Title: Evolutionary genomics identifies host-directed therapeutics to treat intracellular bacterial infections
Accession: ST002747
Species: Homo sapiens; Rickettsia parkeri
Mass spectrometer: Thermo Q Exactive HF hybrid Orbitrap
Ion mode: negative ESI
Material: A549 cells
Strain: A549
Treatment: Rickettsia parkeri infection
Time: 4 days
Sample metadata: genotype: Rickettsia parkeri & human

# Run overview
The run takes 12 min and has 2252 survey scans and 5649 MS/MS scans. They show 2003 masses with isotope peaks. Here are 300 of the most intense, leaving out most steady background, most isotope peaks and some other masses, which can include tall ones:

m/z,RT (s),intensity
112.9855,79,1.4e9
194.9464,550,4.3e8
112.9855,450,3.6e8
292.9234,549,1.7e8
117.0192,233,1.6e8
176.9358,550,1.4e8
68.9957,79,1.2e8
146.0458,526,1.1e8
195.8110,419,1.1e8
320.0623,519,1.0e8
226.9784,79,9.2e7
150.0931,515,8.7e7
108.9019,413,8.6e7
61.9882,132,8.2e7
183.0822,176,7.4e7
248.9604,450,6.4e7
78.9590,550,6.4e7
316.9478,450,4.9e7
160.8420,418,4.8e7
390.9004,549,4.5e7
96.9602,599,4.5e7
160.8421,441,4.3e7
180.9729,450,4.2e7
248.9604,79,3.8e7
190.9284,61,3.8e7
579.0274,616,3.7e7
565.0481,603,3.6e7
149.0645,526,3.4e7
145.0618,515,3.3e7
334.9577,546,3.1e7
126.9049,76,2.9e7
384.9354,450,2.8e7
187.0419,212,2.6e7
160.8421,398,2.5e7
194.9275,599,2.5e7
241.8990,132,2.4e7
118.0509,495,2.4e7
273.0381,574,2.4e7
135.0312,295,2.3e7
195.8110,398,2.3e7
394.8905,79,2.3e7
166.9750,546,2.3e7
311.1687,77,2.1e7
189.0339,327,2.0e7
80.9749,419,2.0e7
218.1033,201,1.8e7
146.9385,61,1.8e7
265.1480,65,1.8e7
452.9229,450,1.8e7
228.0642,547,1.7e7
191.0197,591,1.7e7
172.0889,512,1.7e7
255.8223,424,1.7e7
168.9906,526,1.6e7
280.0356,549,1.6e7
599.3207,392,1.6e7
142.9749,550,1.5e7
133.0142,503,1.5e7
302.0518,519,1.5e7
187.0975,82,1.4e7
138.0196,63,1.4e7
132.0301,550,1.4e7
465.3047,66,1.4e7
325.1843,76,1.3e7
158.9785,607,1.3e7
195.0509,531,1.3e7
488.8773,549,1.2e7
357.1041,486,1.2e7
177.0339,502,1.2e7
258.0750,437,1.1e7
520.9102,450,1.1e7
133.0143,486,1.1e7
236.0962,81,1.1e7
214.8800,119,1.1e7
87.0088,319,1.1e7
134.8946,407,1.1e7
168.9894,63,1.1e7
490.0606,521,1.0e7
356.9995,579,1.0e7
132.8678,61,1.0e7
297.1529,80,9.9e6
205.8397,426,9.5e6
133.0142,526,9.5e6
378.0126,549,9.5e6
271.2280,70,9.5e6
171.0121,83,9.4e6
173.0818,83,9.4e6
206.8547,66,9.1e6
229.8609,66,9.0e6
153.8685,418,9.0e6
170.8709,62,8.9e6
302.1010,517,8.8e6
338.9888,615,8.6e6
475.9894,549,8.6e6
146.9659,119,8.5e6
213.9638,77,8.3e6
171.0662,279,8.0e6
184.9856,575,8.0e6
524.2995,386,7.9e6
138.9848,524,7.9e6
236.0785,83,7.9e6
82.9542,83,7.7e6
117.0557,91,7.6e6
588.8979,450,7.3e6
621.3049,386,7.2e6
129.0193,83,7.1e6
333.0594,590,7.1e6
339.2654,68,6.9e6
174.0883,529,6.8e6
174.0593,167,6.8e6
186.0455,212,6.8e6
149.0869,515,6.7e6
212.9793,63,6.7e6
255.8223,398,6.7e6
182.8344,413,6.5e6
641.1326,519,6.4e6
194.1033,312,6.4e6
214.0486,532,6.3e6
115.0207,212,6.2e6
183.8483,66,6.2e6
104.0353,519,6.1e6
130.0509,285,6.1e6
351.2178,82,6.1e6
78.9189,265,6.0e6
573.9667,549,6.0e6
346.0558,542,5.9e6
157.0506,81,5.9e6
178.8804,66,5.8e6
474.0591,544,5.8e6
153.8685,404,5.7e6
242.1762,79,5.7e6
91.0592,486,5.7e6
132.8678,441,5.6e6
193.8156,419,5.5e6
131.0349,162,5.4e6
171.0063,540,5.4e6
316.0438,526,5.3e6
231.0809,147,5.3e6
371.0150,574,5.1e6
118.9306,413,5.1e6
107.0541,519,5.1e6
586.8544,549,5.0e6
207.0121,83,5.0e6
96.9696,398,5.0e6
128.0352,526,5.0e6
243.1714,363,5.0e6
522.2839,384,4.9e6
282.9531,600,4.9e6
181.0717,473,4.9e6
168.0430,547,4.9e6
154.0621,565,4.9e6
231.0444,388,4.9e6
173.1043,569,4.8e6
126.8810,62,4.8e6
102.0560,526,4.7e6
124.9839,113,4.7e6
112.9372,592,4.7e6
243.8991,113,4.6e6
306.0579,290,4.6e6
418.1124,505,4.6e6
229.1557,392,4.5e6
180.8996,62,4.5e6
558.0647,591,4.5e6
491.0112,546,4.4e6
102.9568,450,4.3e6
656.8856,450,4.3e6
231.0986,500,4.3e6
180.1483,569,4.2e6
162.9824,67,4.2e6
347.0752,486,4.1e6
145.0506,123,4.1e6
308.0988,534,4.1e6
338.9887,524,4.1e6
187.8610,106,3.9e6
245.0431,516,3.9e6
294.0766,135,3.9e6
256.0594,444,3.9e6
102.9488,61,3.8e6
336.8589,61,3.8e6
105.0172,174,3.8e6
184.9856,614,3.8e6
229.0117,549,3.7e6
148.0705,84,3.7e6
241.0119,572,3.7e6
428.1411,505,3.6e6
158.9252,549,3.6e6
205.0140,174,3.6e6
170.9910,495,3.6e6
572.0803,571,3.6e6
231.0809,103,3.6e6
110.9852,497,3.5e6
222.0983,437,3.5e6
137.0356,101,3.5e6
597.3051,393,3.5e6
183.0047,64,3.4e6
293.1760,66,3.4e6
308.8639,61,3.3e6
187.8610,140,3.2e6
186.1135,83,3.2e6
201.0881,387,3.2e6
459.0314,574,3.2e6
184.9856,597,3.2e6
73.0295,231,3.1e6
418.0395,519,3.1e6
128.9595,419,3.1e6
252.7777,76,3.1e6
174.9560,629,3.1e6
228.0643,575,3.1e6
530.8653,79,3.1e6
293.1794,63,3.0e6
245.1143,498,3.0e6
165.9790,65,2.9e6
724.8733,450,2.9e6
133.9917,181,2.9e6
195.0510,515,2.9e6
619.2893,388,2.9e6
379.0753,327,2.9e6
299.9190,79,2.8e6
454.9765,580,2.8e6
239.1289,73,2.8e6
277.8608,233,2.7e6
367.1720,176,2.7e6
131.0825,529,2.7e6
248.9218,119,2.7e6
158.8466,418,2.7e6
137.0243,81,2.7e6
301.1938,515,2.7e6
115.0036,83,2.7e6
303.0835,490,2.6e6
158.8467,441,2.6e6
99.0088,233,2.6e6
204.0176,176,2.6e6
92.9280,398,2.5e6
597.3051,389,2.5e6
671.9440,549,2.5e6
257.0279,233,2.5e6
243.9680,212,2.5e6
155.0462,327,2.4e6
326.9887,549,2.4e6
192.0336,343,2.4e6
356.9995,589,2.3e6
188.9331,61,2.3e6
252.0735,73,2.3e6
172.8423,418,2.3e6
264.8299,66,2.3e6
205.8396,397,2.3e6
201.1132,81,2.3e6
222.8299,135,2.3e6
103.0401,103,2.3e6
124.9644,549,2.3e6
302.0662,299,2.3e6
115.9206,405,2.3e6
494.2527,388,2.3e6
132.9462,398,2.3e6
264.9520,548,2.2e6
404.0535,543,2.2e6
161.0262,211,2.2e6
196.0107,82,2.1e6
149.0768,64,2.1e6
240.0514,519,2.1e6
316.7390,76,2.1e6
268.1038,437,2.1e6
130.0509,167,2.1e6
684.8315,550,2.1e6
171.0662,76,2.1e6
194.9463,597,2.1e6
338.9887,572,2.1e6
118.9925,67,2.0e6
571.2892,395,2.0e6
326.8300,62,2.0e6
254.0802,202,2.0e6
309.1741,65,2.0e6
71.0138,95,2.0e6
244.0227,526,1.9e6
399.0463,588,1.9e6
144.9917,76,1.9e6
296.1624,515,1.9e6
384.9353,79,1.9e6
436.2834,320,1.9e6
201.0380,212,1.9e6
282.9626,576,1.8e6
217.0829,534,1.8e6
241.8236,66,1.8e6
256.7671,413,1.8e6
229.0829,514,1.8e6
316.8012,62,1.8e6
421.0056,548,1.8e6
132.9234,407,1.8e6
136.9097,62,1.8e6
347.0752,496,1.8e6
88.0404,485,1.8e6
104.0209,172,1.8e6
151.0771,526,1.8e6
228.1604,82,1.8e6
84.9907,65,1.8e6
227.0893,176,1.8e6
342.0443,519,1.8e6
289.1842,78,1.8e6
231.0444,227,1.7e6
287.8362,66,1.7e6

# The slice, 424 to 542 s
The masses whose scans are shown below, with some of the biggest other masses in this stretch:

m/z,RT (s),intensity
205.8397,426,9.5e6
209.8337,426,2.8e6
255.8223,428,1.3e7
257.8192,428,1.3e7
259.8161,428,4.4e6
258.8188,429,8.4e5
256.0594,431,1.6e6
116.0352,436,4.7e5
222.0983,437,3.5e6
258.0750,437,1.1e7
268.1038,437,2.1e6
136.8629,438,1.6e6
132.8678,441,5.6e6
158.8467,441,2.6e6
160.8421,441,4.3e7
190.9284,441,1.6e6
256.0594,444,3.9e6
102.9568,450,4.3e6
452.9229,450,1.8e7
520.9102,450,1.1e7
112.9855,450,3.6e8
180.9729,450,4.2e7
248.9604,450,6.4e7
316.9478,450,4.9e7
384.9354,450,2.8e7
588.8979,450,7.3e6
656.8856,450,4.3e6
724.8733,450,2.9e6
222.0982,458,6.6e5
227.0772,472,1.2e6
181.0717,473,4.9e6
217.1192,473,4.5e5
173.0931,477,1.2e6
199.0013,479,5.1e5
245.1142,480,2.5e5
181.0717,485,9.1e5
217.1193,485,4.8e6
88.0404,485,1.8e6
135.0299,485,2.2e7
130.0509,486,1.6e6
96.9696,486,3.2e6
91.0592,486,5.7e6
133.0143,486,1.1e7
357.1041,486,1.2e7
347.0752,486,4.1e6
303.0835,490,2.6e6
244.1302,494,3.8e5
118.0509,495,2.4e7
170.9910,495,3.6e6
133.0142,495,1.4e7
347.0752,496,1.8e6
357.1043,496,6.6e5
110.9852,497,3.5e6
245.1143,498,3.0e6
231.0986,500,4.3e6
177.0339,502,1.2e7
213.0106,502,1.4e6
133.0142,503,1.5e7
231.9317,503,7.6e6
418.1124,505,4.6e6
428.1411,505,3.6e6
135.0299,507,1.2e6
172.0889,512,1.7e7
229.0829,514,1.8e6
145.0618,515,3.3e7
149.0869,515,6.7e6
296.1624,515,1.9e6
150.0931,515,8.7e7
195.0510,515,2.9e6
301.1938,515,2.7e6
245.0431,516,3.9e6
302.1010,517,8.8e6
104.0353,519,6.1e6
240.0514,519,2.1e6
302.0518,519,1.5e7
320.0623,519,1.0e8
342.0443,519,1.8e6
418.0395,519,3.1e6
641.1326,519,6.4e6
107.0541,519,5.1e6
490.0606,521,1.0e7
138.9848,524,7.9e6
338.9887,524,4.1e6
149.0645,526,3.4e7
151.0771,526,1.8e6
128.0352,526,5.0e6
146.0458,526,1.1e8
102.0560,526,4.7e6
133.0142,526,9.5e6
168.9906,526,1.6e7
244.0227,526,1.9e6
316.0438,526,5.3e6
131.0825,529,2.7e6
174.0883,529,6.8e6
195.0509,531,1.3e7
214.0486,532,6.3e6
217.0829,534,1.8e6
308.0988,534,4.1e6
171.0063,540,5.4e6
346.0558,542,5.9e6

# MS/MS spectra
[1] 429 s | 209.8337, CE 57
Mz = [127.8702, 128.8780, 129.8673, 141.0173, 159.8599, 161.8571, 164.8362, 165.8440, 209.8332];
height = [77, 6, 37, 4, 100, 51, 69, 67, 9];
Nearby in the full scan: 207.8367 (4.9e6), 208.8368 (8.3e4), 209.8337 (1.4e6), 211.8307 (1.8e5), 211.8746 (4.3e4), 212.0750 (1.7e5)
Reads as inorganic or metal-containing ion.

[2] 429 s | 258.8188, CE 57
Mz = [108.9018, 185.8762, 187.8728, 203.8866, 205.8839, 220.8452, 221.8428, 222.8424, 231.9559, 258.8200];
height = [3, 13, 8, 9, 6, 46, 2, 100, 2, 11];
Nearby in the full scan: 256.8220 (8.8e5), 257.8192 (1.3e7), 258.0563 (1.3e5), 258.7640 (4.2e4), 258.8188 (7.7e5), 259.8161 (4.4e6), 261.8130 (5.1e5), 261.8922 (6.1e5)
Reads as inorganic or metal-containing ion.

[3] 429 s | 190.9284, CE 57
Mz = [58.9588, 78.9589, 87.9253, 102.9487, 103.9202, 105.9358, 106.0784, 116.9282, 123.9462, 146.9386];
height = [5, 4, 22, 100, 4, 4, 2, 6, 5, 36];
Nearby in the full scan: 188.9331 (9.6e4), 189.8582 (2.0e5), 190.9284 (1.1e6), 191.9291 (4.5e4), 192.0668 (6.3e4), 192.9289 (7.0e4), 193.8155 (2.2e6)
Reads as inorganic or metal-containing ion.

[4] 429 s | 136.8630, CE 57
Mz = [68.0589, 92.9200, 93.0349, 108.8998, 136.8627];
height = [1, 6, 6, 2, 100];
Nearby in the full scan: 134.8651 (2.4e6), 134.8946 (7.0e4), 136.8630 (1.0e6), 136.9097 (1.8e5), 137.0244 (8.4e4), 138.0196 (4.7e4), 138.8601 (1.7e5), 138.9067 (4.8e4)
Reads as inorganic or metal-containing ion. This scan alone may not settle the call.

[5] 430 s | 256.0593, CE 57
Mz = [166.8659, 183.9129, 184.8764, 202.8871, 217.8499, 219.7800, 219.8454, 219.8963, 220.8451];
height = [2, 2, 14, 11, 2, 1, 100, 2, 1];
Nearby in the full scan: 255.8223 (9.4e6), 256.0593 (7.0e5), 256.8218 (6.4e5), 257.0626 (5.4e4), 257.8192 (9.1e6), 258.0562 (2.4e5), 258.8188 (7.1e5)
Reads as inorganic or metal-containing ion. The spectrum may be mixed.

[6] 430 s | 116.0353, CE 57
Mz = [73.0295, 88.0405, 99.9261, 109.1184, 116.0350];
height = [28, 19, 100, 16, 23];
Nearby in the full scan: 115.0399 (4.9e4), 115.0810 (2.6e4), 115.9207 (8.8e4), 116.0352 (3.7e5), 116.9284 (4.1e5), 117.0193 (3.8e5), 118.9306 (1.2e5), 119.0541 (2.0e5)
Best ion formula, uncertain: C4H6NO3-. Much of the strong signal is not assigned to this ion.

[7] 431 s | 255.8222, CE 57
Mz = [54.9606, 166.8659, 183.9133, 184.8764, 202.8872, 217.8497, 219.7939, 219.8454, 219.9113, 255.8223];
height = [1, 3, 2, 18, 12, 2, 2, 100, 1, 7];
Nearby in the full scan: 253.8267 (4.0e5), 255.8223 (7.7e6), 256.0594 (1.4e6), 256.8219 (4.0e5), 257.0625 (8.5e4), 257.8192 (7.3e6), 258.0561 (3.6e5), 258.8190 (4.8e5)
Reads as inorganic or metal-containing ion.

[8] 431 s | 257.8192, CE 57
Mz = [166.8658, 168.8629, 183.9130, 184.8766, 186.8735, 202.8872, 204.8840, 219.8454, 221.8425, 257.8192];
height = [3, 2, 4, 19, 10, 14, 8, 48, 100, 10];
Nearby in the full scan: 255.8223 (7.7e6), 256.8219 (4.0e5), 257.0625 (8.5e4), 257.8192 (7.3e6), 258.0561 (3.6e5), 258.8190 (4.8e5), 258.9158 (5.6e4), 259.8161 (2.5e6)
Reads as inorganic or metal-containing ion.

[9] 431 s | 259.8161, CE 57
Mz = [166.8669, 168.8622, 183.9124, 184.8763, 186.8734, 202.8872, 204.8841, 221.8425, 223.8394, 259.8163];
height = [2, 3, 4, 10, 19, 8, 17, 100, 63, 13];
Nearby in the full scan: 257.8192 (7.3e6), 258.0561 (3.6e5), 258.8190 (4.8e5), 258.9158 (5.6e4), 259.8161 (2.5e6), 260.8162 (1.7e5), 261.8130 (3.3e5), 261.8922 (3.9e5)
Reads as inorganic or metal-containing ion.

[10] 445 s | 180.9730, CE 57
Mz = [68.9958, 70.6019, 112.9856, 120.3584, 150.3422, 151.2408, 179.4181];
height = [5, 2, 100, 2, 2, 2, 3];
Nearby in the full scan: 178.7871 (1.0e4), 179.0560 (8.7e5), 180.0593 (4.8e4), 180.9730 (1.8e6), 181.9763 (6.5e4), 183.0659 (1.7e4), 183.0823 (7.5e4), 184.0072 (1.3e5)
Reads as inorganic or metal-containing ion.

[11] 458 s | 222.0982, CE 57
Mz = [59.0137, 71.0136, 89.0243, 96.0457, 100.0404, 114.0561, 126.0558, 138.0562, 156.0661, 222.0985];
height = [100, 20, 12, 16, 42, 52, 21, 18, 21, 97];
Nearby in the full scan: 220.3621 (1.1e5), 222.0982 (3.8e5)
Ion C8H16NO6-, likely [M-H]- of C8H17NO6; structure open. Likely class: Organooxygen compounds.
Assigned peaks: 222.0985: C8H16NO6- (precursor); 156.0661: C7H10NO3-; 138.0562: C7H8NO2-; 126.0558: C6H8NO2-; 114.0561: C5H8NO2-; 100.0404: C4H6NO2-; 96.0457: C5H6NO-; 89.0243: C3H5O3-; 71.0136: C3H3O2-; 59.0137: C2H3O2-
Candidates for C8H17NO6 [M-H]-, with the chance of each: N-(1,3,4,5,6-pentahydroxyhexan-2-yl)acetamide, CC(=O)NC(CO)C(O)C(O)C(O)CO 41%; N-[(2S,3R,4R,5R)-2,3,4,5,6-pentahydroxyhexyl]acetamide, CC(=O)NCC(O)C(O)C(O)C(O)CO 3%; CC(=O)NC(CO)C(O)C(CO)OCO 3%; not listed 53%

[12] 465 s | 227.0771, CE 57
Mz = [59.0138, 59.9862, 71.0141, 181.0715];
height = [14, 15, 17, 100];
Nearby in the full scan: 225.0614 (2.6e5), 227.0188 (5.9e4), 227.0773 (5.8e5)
The ion is C7H15O8-.
Assigned peaks: 181.0715: C6H13O6- (CH2O2 lost); 71.0141: C3H3O2-; 59.0138: C2H3O2-

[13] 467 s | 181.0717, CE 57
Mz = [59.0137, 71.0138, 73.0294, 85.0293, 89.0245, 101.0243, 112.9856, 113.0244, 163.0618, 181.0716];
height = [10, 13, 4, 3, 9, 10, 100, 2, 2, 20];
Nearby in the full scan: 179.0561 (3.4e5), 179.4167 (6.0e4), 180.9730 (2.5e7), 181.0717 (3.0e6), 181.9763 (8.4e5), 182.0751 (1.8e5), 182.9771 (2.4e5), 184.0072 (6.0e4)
Likely Mannitol, OCC(O)C(O)C(O)C(O)CO or a close isomer (C6H14O6, [M-H]-). Much of the strong signal is not assigned to this ion. The spectrum may be mixed.

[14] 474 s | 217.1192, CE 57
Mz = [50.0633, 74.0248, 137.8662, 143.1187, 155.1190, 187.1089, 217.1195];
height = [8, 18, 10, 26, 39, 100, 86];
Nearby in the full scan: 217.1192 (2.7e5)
Ion C9H17N2O4-, likely [M-H]- of C9H18N2O4; structure open.
Assigned peaks: 217.1195: C9H17N2O4- (precursor); 187.1089: C8H15N2O3- (CH2O lost); 155.1190: C8H15N2O- (CH2O3 lost); 143.1187: C7H15N2O- (C2H2O3 lost); 74.0248: C2H4NO2-
Candidates for C9H18N2O4 [M-H]-, with the chance of each: Leu-Ser, CC(C)CC(N)C(=O)NC(CO)C(=O)O 16%; isoleucylserine, CCC(C)C(N)C(=O)NC(CO)C(=O)O 11%; not listed 73%

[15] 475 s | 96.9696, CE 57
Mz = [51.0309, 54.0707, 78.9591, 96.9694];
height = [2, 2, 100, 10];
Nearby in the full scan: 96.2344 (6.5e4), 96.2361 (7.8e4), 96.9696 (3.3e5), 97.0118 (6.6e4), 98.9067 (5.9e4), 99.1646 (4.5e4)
The ion is H2O4P-. May be an in-source fragment.
Assigned peaks: 96.9694: H2O4P- (precursor); 78.9591: O3P- (H2O lost)

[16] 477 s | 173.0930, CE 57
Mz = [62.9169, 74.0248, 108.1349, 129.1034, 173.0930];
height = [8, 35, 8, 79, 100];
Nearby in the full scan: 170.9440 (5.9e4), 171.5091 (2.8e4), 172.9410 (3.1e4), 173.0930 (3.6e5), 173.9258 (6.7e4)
Ion C7H13N2O3-, likely [M-H]- of C7H14N2O3; structure open. Likely class: Carboxylic acids and derivatives.
Assigned peaks: 173.0930: C7H13N2O3- (precursor); 129.1034: C6H13N2O- (CO2 lost); 74.0248: C2H4NO2- (C5H9NO lost)
Candidates for C7H14N2O3 [M-H]-, with the chance of each: CCN(C)CC(=O)NCC(=O)O (in silico) 6%; CCC(NC)C(=O)NCC(=O)O (in silico) 4%; 2-(5-aminopentanoylamino)acetic acid, NCCCCC(=O)NCC(=O)O (in silico) 4%; not listed 86%

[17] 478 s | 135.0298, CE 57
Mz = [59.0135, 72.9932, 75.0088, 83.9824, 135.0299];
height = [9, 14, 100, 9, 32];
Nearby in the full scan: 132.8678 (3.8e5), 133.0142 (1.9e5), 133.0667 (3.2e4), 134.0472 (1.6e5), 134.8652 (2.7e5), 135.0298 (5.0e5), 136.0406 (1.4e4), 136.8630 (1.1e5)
The ion is C4H7O5-.
Assigned peaks: 135.0299: C4H7O5- (precursor); 75.0088: C2H3O3- (C2H4O2 lost); 72.9932: C2HO3- (C2H6O2 lost); 59.0135: C2H3O2- (C2H4O3 lost)

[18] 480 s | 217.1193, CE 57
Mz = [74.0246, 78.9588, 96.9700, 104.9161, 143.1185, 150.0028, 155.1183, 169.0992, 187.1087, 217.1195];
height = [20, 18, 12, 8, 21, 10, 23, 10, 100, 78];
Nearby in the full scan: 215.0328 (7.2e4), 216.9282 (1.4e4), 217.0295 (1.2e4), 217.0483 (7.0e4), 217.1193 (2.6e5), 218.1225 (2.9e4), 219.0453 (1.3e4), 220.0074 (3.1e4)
Ion C9H17N2O4-, likely [M-H]- of C9H18N2O4; structure open.
Assigned peaks: 217.1195: C9H17N2O4- (precursor); 187.1087: C8H15N2O3- (CH2O lost); 169.0992: C8H13N2O2- (CH4O2 lost); 155.1183: C8H15N2O- (CH2O3 lost); 143.1185: C7H15N2O- (C2H2O3 lost); 74.0246: C2H4NO2-
Candidates for C9H18N2O4 [M-H]-, with the chance of each: Leu-Ser, CC(C)CC(N)C(=O)NC(CO)C(=O)O 16%; isoleucylserine, CCC(C)C(N)C(=O)NC(CO)C(=O)O 11%; not listed 73%

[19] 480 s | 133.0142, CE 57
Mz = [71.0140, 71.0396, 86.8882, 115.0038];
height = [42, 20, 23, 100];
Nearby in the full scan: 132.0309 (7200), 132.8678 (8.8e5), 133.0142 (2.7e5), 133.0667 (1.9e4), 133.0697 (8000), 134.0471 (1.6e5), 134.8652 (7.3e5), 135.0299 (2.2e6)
The ion is C4H5O5-.
Assigned peaks: 115.0038: C4H3O4- (H2O lost); 71.0140: C3H3O2- (CH2O3 lost)

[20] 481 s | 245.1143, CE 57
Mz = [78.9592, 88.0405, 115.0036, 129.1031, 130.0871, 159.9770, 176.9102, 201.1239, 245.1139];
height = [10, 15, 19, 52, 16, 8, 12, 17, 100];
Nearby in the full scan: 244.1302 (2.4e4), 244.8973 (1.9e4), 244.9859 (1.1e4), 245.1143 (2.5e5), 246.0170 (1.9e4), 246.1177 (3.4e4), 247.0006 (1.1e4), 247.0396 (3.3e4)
Ion C10H17N2O5-, likely [M-H]- of C10H18N2O5; structure open.
Assigned peaks: 245.1139: C10H17N2O5- (precursor); 201.1239: C9H17N2O3- (CO2 lost); 130.0871: C6H12NO2-; 129.1031: C6H13N2O-; 115.0036: C4H3O4-; 88.0405: C3H6NO2-
Candidates for C10H18N2O5 [M-H]-, with the chance of each: Ile-Asp, CCC(C)C(N)C(=O)NC(CC(=O)O)C(=O)O 25%; Leu-Asp, CC(C)CC(N)C(=O)NC(CC(=O)O)C(=O)O 19%; not listed 56%

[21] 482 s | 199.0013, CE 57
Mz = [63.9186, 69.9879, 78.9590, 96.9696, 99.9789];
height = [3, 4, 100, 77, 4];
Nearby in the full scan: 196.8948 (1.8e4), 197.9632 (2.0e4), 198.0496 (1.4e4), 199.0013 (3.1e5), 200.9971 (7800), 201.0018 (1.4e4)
Ion C4H8O7P-, likely [M-H]- of C4H9O7P; structure open.
Assigned peaks: 96.9696: H2O4P-; 78.9590: O3P-
Candidates for C4H9O7P [M-H]-, with the chance of each: Erythrose 4-phosphate, O=CC(O)C(O)COP(=O)(O)O 31%; Erythrose-4-phosphate, O=C(CO)C(O)COP(=O)(O)O 10%; not listed 59%

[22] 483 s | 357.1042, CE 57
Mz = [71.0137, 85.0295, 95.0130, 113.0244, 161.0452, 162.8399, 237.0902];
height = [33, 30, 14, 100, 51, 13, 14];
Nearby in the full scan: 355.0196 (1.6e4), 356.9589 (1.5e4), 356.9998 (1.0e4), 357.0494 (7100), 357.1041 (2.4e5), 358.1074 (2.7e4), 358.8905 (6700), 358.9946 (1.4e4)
The ion is C12H21O12-.
Assigned peaks: 161.0452: C6H9O5-; 113.0244: C5H5O3-; 95.0130: C5H3O2-; 85.0295: C4H5O2-; 71.0137: C3H3O2-

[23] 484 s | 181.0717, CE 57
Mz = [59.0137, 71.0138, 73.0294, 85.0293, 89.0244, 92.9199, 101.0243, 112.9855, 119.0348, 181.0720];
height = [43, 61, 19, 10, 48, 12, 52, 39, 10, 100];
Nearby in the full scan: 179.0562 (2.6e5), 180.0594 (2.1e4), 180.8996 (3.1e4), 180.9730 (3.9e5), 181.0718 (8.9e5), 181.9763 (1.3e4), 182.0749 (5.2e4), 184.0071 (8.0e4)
Tentative: Mannitol (C6H14O6, [M-H]-), OCC(O)C(O)C(O)C(O)CO, or a close isomer.
Assigned peaks: 181.0720: C6H13O6- (precursor); 119.0348: C4H7O4- (C2H6O2 lost); 101.0243: C4H5O3-; 89.0244: C3H5O3- (C3H8O3 lost); 85.0293: C4H5O2-; 73.0294: C3H5O2-; 71.0138: C3H3O2-; 59.0137: C2H3O2-

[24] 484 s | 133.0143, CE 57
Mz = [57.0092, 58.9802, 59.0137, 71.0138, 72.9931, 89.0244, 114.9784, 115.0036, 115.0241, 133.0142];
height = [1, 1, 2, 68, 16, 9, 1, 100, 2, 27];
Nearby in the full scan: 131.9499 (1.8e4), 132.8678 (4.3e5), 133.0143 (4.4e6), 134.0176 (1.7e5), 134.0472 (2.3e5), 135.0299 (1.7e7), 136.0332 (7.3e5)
The ion is C4H5O5-. Likely class: Hydroxy acids and derivatives.
Assigned peaks: 133.0142: C4H5O5- (precursor); 115.0036: C4H3O4- (H2O lost); 89.0244: C3H5O3- (CO2 lost); 72.9931: C2HO3- (C2H4O2 lost); 71.0138: C3H3O2- (CH2O3 lost)

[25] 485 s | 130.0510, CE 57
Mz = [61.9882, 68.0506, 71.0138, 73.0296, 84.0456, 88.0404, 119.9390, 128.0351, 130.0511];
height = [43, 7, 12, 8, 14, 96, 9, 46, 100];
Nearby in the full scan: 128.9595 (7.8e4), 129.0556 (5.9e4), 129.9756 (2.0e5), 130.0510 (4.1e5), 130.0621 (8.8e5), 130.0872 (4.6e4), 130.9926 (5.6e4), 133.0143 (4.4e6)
The ion is C5H8NO3-.
Assigned peaks: 130.0511: C5H8NO3- (precursor); 88.0404: C3H6NO2- (C2H2O lost); 84.0456: C4H6NO- (CH2O2 lost); 73.0296: C3H5O2- (C2H3NO lost); 71.0138: C3H3O2- (C2H5NO lost); 68.0506: C4H6N- (CH2O3 lost)

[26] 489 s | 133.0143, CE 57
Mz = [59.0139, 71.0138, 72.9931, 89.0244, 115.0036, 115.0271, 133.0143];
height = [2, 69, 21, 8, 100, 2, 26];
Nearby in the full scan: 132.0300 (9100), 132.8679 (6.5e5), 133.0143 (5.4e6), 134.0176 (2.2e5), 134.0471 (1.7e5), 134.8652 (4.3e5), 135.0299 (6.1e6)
The ion is C4H5O5-.
Assigned peaks: 133.0143: C4H5O5- (precursor); 115.0036: C4H3O4- (H2O lost); 89.0244: C3H5O3- (CO2 lost); 72.9931: C2HO3- (C2H4O2 lost); 71.0138: C3H3O2- (CH2O3 lost)

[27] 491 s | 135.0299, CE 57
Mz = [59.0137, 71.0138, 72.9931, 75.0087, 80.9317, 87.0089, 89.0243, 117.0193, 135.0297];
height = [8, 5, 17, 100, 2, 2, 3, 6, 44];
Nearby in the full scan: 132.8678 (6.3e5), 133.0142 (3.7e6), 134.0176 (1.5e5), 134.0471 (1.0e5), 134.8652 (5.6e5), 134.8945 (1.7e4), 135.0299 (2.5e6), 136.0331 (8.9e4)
Threonic acid, C4H8O5, [M-H]-, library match (level 2). SMILES O=C(O)C(O)C(O)CO.
Assigned peaks: 135.0297: C4H7O5- (precursor); 117.0193: C4H5O4- (H2O lost); 89.0243: C3H5O3- (CH2O2 lost); 87.0089: C3H3O3- (CH4O2 lost); 75.0087: C2H3O3- (C2H4O2 lost); 72.9931: C2HO3- (C2H6O2 lost); 71.0138: C3H3O2- (CH2O2 + H2O lost); 59.0137: C2H3O2- acetate or sugar cross-ring ion

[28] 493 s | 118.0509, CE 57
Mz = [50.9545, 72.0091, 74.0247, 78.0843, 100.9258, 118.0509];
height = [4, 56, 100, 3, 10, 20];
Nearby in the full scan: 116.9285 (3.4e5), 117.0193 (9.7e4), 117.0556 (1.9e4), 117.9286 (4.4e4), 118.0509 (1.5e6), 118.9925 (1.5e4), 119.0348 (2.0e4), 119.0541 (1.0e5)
Best structure, with high confidence: threonine, CC(O)C(N)C(=O)O (C4H9NO3, [M-H]-). Likely class: Carboxylic acids and derivatives.
Assigned peaks: 118.0509: C4H8NO3- (precursor); 74.0247: C2H4NO2- glycinate; 72.0091: C2H2NO2- (C2H6O lost)
Candidates for C4H9NO3 [M-H]-, with the chance of each: threonine, CC(O)C(N)C(=O)O 93%; not listed 7%

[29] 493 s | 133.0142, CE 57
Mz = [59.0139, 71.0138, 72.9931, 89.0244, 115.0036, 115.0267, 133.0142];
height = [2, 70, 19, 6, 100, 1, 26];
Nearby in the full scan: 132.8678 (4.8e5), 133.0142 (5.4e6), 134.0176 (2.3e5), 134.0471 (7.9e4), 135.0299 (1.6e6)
The ion is C4H5O5-.
Assigned peaks: 133.0142: C4H5O5- (precursor); 115.0036: C4H3O4- (H2O lost); 89.0244: C3H5O3- (CO2 lost); 72.9931: C2HO3- (C2H4O2 lost); 71.0138: C3H3O2- (CH2O3 lost)

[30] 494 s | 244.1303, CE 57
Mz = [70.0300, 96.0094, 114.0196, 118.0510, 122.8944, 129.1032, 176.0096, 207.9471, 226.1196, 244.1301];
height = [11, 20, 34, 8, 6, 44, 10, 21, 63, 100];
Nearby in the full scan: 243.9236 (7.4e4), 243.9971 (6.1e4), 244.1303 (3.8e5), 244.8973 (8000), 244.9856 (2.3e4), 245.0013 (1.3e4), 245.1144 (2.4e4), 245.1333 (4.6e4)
The ion is C10H18N3O4-.
Assigned peaks: 244.1301: C10H18N3O4- (precursor); 226.1196: C10H16N3O3- (H2O lost); 129.1032: C6H13N2O-; 118.0510: C4H8NO3-; 114.0196: C4H4NO3-; 96.0094: C4H2NO2-; 70.0300: C3H4NO-

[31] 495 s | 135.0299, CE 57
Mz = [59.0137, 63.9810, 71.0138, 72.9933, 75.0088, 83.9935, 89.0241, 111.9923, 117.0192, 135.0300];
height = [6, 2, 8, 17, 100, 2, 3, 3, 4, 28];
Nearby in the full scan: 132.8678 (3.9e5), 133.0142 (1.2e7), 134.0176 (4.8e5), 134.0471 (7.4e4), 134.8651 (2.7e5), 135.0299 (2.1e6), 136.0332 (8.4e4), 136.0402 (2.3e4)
Neutral formula C4H8O5 ([M-H]-); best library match Threonic acid, SMILES O=C(O)C(O)C(O)CO.
Assigned peaks: 135.0300: C4H7O5- (precursor); 117.0192: C4H5O4- (H2O lost); 89.0241: C3H5O3- (CH2O2 lost); 75.0088: C2H3O3- (C2H4O2 lost); 72.9933: C2HO3- (C2H6O2 lost); 71.0138: C3H3O2- (CH2O2 + H2O lost); 59.0137: C2H3O2- acetate or sugar cross-ring ion

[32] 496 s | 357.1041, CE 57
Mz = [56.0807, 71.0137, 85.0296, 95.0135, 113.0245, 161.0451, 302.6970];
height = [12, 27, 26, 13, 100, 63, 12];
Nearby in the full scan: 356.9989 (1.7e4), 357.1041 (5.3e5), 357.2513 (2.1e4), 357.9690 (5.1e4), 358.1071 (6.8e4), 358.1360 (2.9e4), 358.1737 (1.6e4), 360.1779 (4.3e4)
The ion is C12H21O12-.
Assigned peaks: 161.0451: C6H9O5-; 113.0245: C5H5O3-; 95.0135: C5H3O2-; 85.0296: C4H5O2-; 71.0137: C3H3O2-

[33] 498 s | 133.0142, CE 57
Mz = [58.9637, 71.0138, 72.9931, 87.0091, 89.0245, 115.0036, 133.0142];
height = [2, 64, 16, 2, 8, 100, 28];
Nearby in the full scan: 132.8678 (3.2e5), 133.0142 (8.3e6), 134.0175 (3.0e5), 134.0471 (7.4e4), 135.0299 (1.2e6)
[M-H]- of Malic acid (C4H6O5); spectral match. O=C(O)CC(O)C(=O)O.
Assigned peaks: 133.0142: C4H5O5- (precursor); 115.0036: C4H3O4- (H2O lost); 89.0245: C3H5O3- (CO2 lost); 87.0091: C3H3O3- (CH2O2 lost); 72.9931: C2HO3- (C2H4O2 lost); 71.0138: C3H3O2- (CH2O3 lost)

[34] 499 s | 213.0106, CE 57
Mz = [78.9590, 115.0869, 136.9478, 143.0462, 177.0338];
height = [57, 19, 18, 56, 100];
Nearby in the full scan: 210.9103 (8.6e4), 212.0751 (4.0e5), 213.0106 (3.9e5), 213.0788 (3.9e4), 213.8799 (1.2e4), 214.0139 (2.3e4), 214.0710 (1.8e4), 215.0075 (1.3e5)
Cys-gly, NC(CS)C(=O)NCC(=O)O or a close isomer (C5H10N2O3S, [M+Cl]-).
Assigned peaks: 177.0338: C5H9N2O3S- (HCl lost); 143.0462: C5H7N2O3-; 136.9478: C3H2ClO2S- (C2H8N2O lost); 78.9590: CClO2-

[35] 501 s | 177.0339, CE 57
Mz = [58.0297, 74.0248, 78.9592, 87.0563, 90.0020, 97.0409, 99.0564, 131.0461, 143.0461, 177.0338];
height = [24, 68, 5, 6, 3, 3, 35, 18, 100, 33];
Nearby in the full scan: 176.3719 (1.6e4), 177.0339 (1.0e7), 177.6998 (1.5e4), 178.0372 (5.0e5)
Appears at about the same time as scan 34, and together they fit one molecule, C5H10N2O3S, as [M+Cl]- there and [M-H]- here. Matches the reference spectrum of Cys-gly. Formula C5H10N2O3S, ion [M-H]-, structure NC(CS)C(O)=NCC(=O)O.
Assigned peaks: 177.0338: C5H9N2O3S- (precursor); 143.0461: C5H7N2O3- (H2S lost); 131.0461: C4H7N2O3- (CH2S lost); 99.0564: C4H7N2O- (CH2O2S lost); 74.0248: C2H4NO2- glycinate; 58.0297: C2H4NO-

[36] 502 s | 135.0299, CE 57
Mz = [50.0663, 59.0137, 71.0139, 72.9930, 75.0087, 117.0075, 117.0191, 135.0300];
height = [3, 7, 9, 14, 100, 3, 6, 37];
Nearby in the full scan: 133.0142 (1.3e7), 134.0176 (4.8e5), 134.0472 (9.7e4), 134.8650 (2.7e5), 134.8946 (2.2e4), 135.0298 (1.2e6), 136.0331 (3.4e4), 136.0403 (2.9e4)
Neutral formula C4H8O5 ([M-H]-); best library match Threonic acid, SMILES O=C(O)C(O)C(O)CO.
Assigned peaks: 135.0300: C4H7O5- (precursor); 117.0191: C4H5O4- (H2O lost); 75.0087: C2H3O3- (C2H4O2 lost); 72.9930: C2HO3- (C2H6O2 lost); 71.0139: C3H3O2- (CH2O2 + H2O lost); 59.0137: C2H3O2- acetate or sugar cross-ring ion

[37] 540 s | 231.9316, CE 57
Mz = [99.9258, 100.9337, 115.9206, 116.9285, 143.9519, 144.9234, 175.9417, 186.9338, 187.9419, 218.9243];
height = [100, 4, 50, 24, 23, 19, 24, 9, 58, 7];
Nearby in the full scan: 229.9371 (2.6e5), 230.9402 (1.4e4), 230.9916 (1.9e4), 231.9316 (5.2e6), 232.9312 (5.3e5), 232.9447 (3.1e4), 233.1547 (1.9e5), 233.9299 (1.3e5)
Reads as inorganic or metal-containing ion.

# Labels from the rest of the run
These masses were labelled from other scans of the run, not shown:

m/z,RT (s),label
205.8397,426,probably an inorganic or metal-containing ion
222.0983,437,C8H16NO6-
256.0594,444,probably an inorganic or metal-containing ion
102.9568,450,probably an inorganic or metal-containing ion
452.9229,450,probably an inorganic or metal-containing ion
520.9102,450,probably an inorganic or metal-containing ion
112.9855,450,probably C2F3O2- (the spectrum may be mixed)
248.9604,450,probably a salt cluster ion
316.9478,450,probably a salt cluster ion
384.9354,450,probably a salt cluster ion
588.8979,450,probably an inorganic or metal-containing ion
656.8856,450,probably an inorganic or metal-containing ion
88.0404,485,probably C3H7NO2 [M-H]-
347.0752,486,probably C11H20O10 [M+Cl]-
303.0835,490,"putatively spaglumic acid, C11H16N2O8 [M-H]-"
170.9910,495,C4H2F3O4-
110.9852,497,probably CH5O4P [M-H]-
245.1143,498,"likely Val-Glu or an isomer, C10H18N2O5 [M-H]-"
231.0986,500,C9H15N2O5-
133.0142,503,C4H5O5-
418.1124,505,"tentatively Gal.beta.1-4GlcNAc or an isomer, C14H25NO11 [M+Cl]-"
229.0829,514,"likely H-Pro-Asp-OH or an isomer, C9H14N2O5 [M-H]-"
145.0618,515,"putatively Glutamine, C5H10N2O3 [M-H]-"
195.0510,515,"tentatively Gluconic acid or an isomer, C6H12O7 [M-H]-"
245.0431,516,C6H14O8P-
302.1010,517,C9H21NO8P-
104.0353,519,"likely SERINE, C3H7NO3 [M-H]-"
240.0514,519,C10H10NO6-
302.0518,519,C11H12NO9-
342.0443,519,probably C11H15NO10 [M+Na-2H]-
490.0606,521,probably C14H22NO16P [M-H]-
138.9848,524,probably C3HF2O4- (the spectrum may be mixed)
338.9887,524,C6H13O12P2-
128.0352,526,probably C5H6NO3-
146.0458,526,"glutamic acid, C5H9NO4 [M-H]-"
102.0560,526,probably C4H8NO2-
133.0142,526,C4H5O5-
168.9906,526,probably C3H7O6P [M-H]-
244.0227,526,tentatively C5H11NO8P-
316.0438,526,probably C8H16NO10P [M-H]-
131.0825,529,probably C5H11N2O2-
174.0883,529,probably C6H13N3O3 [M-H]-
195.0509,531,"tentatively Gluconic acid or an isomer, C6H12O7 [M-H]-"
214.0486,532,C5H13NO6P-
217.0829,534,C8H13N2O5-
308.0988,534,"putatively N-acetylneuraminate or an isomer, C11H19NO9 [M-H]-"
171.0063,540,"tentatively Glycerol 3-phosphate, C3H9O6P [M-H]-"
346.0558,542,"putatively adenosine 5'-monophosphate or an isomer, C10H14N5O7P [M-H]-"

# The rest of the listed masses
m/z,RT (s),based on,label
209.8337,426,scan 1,probably an inorganic or metal-containing ion
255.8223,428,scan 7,probably an inorganic or metal-containing ion
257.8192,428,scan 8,probably an inorganic or metal-containing ion
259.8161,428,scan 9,probably an inorganic or metal-containing ion
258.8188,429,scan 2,probably an inorganic or metal-containing ion
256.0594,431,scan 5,probably an inorganic or metal-containing ion
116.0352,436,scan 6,tentatively C4H6NO3- (the spectrum may be mixed)
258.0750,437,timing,probably [M+Cl]- of the molecule that gives 222.0983 (C8H17NO6)
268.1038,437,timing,probably [M+HCOO]- of the molecule that gives 222.0983 (C8H17NO6)
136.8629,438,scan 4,probably an inorganic or metal-containing ion
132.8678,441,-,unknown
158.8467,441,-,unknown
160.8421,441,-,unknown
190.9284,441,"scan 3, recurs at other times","probably an inorganic or metal-containing ion (perhaps background, or a peak's tail)"
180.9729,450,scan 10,probably an inorganic or metal-containing ion
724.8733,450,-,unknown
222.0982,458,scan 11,probably C8H17NO6 [M-H]-
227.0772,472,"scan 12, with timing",probably [M+HCOO]- of the molecule that gives 181.0717 (likely Mannitol or an isomer)
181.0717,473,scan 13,"likely Mannitol or an isomer, C6H14O6 [M-H]- (the spectrum may be mixed)"
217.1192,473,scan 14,probably C9H18N2O4 [M-H]-
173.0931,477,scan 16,probably C7H14N2O3 [M-H]-
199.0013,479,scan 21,probably C4H9O7P [M-H]-
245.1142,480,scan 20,probably C10H18N2O5 [M-H]-
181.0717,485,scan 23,"tentatively Mannitol or an isomer, C6H14O6 [M-H]-"
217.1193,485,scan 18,probably C9H18N2O4 [M-H]-
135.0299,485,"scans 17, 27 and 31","putatively Threonic acid, C4H8O5 [M-H]-"
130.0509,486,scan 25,C5H8NO3-
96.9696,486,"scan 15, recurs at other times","probably H2O4P- (perhaps background, or a peak's tail)"
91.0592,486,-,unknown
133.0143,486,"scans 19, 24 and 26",C4H5O5-
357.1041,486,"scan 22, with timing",probably [M+HCOO]- of the molecule that gives 347.0752 (C11H20O10)
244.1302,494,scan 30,C10H18N3O4-
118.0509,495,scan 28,"threonine, C4H9NO3 [M-H]-"
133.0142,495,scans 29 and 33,"putatively Malic acid, C4H6O5 [M-H]-"
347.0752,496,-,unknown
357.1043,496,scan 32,C12H21O12-
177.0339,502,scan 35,"putatively Cys-gly, C5H10N2O3S [M-H]-"
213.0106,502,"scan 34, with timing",probably [M+Cl]- of the molecule that gives 177.0339 (putatively Cys-gly)
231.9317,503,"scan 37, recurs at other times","probably an inorganic or metal-containing ion (perhaps background, or a peak's tail)"
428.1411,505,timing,probably [M+HCOO]- of the molecule that gives 418.1124 (tentatively Gal.beta.1-4GlcNAc or an isomer)
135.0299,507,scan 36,"putatively Threonic acid, C4H8O5 [M-H]-"
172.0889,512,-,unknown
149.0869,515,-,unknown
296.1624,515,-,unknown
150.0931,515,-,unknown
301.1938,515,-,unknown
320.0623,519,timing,probably [M-H]- of the molecule that gives 342.0443 (C11H15NO10)
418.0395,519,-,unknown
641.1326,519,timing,probably [2M-H]- of the molecule that gives 342.0443 (C11H15NO10)
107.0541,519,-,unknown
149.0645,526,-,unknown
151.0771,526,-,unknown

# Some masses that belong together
- At 437 s, 3 masses probably come from one molecule, C8H17NO6: 222.0983 [M-H]-, 268.1038 [M+HCOO]- and 258.0750 [M+Cl]-.
- At 473 s, 2 masses probably come from one molecule, likely Mannitol or an isomer (C6H14O6): 181.0717 [M-H]- and 227.0772 [M+HCOO]-.
- At 486 s, 2 masses probably come from one molecule, C11H20O10: 347.0752 [M+Cl]- and 357.1041 [M+HCOO]-.
- At 502 s, 2 masses probably come from one molecule, putatively Cys-gly (C5H10N2O3S): 177.0339 [M-H]- and 213.0106 [M+Cl]-.
- At 505 s, 2 masses probably come from one molecule, tentatively Gal.beta.1-4GlcNAc or an isomer (C14H25NO11): 418.1124 [M+Cl]- and 428.1411 [M+HCOO]-.
- At 519 s, 3 masses probably come from one molecule, C11H15NO10: 342.0443 [M+Na-2H]-, 320.0623 [M-H]- and 641.1326 [2M-H]-.